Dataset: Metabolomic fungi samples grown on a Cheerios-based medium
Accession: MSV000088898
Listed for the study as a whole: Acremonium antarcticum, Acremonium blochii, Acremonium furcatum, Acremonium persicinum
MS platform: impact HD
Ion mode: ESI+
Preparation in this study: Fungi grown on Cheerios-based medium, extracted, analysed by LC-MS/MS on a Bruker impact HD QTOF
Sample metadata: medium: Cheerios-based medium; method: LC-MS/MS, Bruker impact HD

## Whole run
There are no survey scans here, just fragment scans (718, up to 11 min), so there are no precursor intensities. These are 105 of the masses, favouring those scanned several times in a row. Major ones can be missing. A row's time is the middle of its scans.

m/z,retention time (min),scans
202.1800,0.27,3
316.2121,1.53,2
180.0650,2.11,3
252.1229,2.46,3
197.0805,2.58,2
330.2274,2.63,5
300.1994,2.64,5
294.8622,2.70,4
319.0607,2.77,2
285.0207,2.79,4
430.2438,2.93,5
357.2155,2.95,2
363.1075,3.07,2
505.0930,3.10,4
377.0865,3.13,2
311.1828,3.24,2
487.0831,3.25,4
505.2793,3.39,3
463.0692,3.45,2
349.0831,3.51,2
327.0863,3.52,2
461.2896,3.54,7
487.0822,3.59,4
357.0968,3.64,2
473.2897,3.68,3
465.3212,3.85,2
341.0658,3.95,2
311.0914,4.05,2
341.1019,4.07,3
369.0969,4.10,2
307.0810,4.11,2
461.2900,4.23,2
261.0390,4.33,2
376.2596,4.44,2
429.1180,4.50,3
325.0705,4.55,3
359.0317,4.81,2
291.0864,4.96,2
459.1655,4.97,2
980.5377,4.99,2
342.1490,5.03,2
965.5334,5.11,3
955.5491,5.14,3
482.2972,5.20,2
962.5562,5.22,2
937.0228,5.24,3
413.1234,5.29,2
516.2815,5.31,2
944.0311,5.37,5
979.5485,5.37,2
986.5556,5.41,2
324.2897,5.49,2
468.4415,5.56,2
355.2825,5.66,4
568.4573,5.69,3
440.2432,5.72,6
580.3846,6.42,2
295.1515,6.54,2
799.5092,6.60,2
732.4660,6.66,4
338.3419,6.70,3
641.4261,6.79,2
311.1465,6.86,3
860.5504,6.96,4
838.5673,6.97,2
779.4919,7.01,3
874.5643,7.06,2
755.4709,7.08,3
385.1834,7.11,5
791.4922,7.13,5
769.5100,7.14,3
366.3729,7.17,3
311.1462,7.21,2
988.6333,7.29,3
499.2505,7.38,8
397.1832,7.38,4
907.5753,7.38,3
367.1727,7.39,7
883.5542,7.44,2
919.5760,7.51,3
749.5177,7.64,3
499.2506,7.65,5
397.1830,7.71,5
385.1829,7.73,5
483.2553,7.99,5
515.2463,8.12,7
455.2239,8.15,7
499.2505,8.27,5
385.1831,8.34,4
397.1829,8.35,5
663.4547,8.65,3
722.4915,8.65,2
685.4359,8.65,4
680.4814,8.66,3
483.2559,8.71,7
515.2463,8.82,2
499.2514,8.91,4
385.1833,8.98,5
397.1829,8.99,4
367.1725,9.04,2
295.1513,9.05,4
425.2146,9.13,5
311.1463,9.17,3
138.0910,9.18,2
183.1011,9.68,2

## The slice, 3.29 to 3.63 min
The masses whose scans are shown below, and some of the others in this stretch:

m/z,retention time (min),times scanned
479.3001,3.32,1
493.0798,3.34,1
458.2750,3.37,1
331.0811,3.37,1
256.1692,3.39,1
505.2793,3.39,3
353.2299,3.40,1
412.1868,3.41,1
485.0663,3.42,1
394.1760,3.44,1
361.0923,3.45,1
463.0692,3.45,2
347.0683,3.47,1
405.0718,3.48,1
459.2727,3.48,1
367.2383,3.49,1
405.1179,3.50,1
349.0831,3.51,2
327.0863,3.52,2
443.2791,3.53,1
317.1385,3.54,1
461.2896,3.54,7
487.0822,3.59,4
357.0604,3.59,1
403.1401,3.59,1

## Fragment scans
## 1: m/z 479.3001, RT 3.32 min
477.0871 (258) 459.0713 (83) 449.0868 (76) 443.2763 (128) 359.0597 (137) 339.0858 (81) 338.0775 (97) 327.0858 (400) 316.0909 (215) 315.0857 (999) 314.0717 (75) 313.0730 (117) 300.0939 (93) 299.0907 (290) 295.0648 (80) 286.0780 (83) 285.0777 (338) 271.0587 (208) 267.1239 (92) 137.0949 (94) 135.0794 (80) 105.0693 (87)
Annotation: Ion formula probably C27H43O7+. Much of the strong signal is not assigned to this ion.

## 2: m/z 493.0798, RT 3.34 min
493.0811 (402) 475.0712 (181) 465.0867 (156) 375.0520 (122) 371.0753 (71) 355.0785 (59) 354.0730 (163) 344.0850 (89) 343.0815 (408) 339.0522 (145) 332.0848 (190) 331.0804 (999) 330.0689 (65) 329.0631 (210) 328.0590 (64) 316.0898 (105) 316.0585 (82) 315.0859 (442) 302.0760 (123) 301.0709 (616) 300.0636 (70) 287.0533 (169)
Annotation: Formula: undetermined. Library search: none.

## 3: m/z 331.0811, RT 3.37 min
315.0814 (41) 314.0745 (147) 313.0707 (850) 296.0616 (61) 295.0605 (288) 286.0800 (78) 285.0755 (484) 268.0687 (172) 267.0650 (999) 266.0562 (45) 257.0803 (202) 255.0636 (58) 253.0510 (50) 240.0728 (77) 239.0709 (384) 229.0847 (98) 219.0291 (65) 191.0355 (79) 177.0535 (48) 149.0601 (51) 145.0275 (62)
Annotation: Ion formula C17H15O7+; adduct and structure open.

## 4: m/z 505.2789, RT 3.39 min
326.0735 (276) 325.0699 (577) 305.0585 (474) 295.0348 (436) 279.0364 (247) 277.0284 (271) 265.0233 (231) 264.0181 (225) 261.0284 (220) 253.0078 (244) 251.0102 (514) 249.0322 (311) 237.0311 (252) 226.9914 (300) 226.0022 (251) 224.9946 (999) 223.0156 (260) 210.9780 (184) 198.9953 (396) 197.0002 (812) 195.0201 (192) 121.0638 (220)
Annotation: Formula: undetermined. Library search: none.

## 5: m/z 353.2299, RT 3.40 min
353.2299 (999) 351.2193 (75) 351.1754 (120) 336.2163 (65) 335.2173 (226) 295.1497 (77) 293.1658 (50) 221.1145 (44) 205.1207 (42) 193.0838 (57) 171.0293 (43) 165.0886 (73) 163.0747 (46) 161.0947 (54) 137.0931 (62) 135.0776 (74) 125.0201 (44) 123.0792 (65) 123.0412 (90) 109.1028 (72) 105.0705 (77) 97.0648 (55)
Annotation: Ion formula probably C18H34NaO5+. Estimated probability 0.86.
Assigned peaks:
  m/z 97.0648 C6H9O+
  m/z 105.0705 C8H9+
  m/z 125.0201 C4H6NaO3+
  m/z 135.0776 C7H12NaO+
  m/z 137.0931 C7H14NaO+
  m/z 161.0947 C11H13O+
  m/z 163.0747 C10H11O2+
  m/z 165.0886 C8H14NaO2+
  m/z 221.1145 C11H18NaO3+
  m/z 295.1497 C14H24NaO5+ (C4H10 lost)
  m/z 335.2173 C18H32NaO4+ (H2O lost)
  m/z 353.2299 C18H34NaO5+ (precursor)

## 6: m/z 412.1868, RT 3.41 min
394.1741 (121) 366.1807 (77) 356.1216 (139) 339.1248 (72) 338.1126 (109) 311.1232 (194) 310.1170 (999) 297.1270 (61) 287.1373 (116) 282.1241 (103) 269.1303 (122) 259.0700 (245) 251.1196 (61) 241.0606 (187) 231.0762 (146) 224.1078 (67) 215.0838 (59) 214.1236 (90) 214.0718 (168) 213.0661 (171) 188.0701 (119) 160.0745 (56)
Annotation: Ion C22H26N3O5+, likely [M+H]+ of C22H25N3O5; structure open. Estimated probability 0.98.
Chance of each structure:
  12,13-dihydroxyfumitremorgin C, COc1ccc2c3c([nH]c2c1)C(C=C(C)C)N1C(=O)C2CCCN2C(=O)C1(O)C3O as [M+H]+ 0.23
  12beta-hydroxyverruculogen TR-2, COc1ccc2c3c([nH]c2c1)C(CC(C)(C)O)N1C(=O)C2CCCN2C(=O)C1(O)C3O as [M+H-H2O]+ 0.04
  COc1ccc2c3c([nH]c2c1)C(CC(C)(C)O)N1C(=O)C2CCCN2C(=O)C1=C3O as [M+H]+ (in silico) 0.03
  none of these 0.70
Assigned peaks:
  m/z 160.0745 C10H10NO+
  m/z 188.0701 C11H10NO2+
  m/z 215.0838 C17H11+
  m/z 231.0762 C12H11N2O3+
  m/z 241.0606 C13H9N2O3+
  m/z 259.0700 C13H11N2O4+
  m/z 282.1241 C18H18O3+•
  m/z 287.1373 C16H19N2O3+
  m/z 310.1170 C17H16N3O3+
  m/z 338.1126 C18H16N3O4+ (C4H10O lost)
  m/z 366.1807 C21H24N3O3+ (CH2O2 lost)
  m/z 394.1741 C22H24N3O4+ (H2O lost)

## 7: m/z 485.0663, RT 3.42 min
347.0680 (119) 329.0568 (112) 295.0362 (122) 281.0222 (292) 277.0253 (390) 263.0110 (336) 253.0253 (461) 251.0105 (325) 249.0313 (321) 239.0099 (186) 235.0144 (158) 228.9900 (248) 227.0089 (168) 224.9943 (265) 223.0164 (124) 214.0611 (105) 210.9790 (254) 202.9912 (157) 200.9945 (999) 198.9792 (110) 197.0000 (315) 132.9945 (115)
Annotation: Ion formula probably C21H22ClO9S+. Estimated probability 0.57. Class: Isocoumarins and derivatives.
Assigned peaks:
  m/z 132.9945 C4H5O3S+
  m/z 197.0000 C9H6ClO3+
  m/z 198.9792 C8H4ClO4+
  m/z 200.9945 C8H6ClO4+
  m/z 202.9912 C8H8ClO2S+
  m/z 210.9790 C9H4ClO4+
  m/z 214.0611 C13H10O3+•
  m/z 224.9943 C10H6ClO4+
  m/z 227.0089 C10H8ClO4+
  m/z 228.9900 C9H6ClO5+
  m/z 235.0144 C12H8ClO3+
  m/z 239.0099 C11H8ClO4+
  m/z 249.0313 C13H10ClO3+
  m/z 251.0105 C12H8ClO4+
  m/z 253.0253 C12H10ClO4+
  m/z 277.0253 C14H10ClO4+
  m/z 295.0362 C14H12ClO5+
  m/z 329.0568 C18H14ClO4+

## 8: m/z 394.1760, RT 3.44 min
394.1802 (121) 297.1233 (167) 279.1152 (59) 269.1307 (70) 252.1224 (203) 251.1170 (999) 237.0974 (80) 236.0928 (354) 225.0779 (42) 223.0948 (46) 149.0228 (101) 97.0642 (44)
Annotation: Elutes with scan 6, and together they fit one molecule, C22H25N3O5, as [M+H]+ there and [M+H-H2O]+ here. From this scan alone: [M+H]+ of C22H23N3O4; best candidate, uncertain: Fumindoline B, COc1ccc2c(c1)[nH]c1c(C=C(C)C)nc(C(=O)N3CCCC3C(=O)O)cc12. Estimated probability 0.61. Class: Harmala alkaloids.
Chance of each structure for C22H23N3O4 [M+H]+:
  Fumindoline B, COc1ccc2c(c1)[nH]c1c(C=C(C)C)nc(C(=O)N3CCCC3C(=O)O)cc12 0.61
  none of these 0.39
Assigned peaks:
  m/z 97.0642 C6H9O+
  m/z 149.0228 C8H5O3+
  m/z 223.0948 C12H15O4+
  m/z 236.0928 C15H12N2O+•
  m/z 251.1170 C16H15N2O+
  m/z 269.1307 C21H17+

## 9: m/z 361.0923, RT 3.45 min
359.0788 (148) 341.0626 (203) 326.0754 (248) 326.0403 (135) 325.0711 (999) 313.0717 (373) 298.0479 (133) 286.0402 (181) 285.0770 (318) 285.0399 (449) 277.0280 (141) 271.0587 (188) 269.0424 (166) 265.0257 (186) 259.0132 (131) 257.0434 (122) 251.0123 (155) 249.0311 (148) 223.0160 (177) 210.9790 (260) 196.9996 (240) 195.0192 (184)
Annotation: Ion formula probably C18H17O8+. This ion alone may not settle the call.

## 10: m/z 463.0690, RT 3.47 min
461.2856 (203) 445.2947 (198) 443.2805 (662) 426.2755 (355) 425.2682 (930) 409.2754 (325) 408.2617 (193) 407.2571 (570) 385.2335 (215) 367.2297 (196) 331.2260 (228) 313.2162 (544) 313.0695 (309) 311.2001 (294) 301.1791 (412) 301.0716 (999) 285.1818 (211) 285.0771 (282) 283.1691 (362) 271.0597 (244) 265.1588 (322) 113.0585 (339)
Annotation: Formula: undetermined. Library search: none.

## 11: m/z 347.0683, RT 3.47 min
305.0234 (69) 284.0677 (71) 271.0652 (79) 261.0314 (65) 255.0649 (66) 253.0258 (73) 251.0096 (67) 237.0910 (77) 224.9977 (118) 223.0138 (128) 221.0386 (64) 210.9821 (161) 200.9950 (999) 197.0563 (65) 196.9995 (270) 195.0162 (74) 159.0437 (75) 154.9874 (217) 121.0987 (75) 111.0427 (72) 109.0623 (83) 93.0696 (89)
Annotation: By mass alone: 93.0696 C7H9+. Formula: undetermined. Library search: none.

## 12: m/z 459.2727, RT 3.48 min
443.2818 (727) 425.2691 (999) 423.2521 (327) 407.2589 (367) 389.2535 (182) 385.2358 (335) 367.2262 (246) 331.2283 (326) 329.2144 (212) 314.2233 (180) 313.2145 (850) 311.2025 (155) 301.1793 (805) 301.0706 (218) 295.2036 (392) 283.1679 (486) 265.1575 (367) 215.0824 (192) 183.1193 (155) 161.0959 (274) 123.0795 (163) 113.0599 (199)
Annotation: Ion formula probably C27H39O6+. A better scan would help confirm this.

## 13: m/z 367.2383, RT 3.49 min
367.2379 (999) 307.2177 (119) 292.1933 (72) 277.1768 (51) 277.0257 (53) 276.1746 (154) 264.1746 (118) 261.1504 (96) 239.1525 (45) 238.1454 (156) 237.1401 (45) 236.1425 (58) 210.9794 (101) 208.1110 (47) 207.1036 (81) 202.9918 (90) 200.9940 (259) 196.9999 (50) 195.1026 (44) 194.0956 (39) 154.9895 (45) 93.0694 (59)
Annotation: Ion formula C23H31N2O2+; adduct and structure open.

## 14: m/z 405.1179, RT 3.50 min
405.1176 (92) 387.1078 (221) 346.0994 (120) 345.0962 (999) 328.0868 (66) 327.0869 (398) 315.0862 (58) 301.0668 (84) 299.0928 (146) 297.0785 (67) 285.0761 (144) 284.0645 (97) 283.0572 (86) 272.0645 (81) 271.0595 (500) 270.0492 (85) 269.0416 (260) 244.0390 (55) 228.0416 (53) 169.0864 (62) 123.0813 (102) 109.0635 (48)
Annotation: Ion formula probably C20H21O9+. A better scan would help confirm this. Estimated probability 0.71.
Chance of each structure for C20H20O9 [M+H]+:
  3-O-methyl-5,6-epoxyfunicone, CC=CC1=C(OC)C(=O)C2(C(=O)c3c(OC)cc(OC)cc3C(=O)OC)OC2O1 0.04
  COC(=O)c1cc(OC)cc(OC)c1C(=O)c1coc(C=CCO)c(OC)c1=O (in silico) 0.03
  COC(=O)c1cc(OC)cc(OC)c1C(=O)c1coc(C2OC2C)c(OC)c1=O (in silico) 0.03
  none of these 0.90
Assigned peaks:
  m/z 109.0635 C7H9O+
  m/z 271.0595 C15H11O5+
  m/z 345.0962 C18H17O7+ (C2H4O2 lost)
  m/z 405.1176 C20H21O9+ (precursor)

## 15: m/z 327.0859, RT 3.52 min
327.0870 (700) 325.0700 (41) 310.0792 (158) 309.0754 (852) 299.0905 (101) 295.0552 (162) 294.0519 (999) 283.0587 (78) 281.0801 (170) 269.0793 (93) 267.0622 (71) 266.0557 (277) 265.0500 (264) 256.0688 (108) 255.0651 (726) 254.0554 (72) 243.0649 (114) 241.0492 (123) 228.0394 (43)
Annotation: Ion C18H15O6+, likely [M+H]+ of C18H14O6; structure open. Estimated probability 0.99. Class: Benzopyrans.
Assigned peaks:
  m/z 241.0492 C14H9O4+ (C4H6O2 lost)
  m/z 243.0649 C14H11O4+ (C4H4O2 lost)
  m/z 255.0651 C15H11O4+ (C3H4O2 lost)
  m/z 266.0557 C16H10O4+•
  m/z 269.0793 C16H13O4+ (C2H2O2 lost)
  m/z 281.0801 C17H13O4+ (CH2O2 lost)
  m/z 283.0587 C16H11O5+ (C2H4O lost)
  m/z 294.0519 C17H10O5+•
  m/z 299.0905 C17H15O5+ (CO lost)
  m/z 309.0754 C18H13O5+ (H2O lost)
  m/z 327.0870 C18H15O6+ (precursor)

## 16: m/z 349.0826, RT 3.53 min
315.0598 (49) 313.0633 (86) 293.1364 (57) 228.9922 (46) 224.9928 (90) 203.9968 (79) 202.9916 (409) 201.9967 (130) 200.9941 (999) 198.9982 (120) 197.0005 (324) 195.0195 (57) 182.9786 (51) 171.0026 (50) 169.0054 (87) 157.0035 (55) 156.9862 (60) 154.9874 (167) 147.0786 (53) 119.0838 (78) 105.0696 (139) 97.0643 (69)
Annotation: By mass alone: 105.0696 C8H9+, 97.0643 C6H9O+. Formula: undetermined. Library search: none.

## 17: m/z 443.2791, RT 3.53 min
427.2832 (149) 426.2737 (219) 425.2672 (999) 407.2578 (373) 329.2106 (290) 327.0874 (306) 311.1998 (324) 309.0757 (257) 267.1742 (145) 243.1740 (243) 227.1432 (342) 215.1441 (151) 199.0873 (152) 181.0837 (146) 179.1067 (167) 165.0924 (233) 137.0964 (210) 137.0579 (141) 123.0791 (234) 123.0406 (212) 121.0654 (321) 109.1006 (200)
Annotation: Ion C27H39O5+, likely [M+H]+ of C27H38O5; structure open.

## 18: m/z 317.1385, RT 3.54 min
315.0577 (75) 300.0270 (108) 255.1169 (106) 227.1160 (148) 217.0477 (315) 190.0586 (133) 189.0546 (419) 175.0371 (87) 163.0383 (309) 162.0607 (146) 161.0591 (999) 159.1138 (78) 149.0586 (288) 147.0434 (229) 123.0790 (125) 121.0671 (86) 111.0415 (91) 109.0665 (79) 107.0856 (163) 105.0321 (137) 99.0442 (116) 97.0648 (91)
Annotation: Ion C18H21O5+, likely [M+H]+ of C18H20O5; structure open. Estimated probability 0.82.
Assigned peaks:
  m/z 97.0648 C6H9O+
  m/z 99.0442 C5H7O2+
  m/z 105.0321 C7H5O+
  m/z 107.0856 C8H11+
  m/z 147.0434 C9H7O2+
  m/z 149.0586 C9H9O2+
  m/z 161.0591 C10H9O2+
  m/z 163.0383 C9H7O3+
  m/z 189.0546 C11H9O3+

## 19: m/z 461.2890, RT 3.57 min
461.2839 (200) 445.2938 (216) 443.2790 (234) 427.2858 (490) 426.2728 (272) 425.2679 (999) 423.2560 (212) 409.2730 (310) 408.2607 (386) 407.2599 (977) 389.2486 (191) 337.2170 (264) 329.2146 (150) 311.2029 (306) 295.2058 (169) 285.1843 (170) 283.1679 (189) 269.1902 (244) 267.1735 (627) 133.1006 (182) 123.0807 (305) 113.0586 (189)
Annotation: Ion formula probably C27H41O6+.

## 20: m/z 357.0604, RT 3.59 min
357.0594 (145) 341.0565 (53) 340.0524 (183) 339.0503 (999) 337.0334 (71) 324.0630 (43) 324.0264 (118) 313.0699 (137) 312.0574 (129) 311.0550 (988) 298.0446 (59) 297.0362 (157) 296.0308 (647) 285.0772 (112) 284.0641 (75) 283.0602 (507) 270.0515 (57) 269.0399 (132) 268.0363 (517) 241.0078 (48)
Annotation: Ion C18H13O8+, likely [M+H]+ of C18H12O8; structure open.

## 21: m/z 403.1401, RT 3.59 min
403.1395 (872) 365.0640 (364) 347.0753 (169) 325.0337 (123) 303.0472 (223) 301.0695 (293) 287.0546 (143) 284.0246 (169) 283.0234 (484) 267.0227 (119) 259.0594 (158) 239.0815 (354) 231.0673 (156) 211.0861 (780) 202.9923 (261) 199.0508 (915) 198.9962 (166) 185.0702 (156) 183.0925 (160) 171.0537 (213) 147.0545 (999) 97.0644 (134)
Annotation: Ion formula probably C22H19N4O4+.

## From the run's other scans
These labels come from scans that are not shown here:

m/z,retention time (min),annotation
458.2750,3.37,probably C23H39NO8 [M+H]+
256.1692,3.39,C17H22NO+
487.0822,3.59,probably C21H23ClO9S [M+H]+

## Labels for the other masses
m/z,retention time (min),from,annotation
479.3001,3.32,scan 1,tentatively C27H43O7+ (the spectrum may be mixed)
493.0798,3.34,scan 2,unknown
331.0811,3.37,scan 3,probably C17H15O7+
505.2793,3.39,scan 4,unknown
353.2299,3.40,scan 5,tentatively C18H34NaO5+
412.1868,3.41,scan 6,probably C22H25N3O5 [M+H]+
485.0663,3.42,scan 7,tentatively C21H22ClO9S+
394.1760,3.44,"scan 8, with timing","tentatively Fumindoline B, C22H23N3O4 [M+H]+, though it may just be [M+H-H2O]+ of the molecule that gives 412.1868 (C22H25N3O5)"
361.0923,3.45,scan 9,tentatively C18H17O8+
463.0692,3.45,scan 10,unknown
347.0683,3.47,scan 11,unknown
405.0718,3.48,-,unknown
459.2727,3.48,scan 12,tentatively C27H39O6+
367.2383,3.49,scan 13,probably C23H31N2O2+
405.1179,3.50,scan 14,tentatively C20H21O9+
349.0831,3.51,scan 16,unknown
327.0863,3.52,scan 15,probably C18H14O6 [M+H]+
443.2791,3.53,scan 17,probably C27H38O5 [M+H]+
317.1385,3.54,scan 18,probably C18H20O5 [M+H]+
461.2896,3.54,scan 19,tentatively C27H41O6+
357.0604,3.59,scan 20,probably C18H12O8 [M+H]+
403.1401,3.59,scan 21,tentatively C22H19N4O4+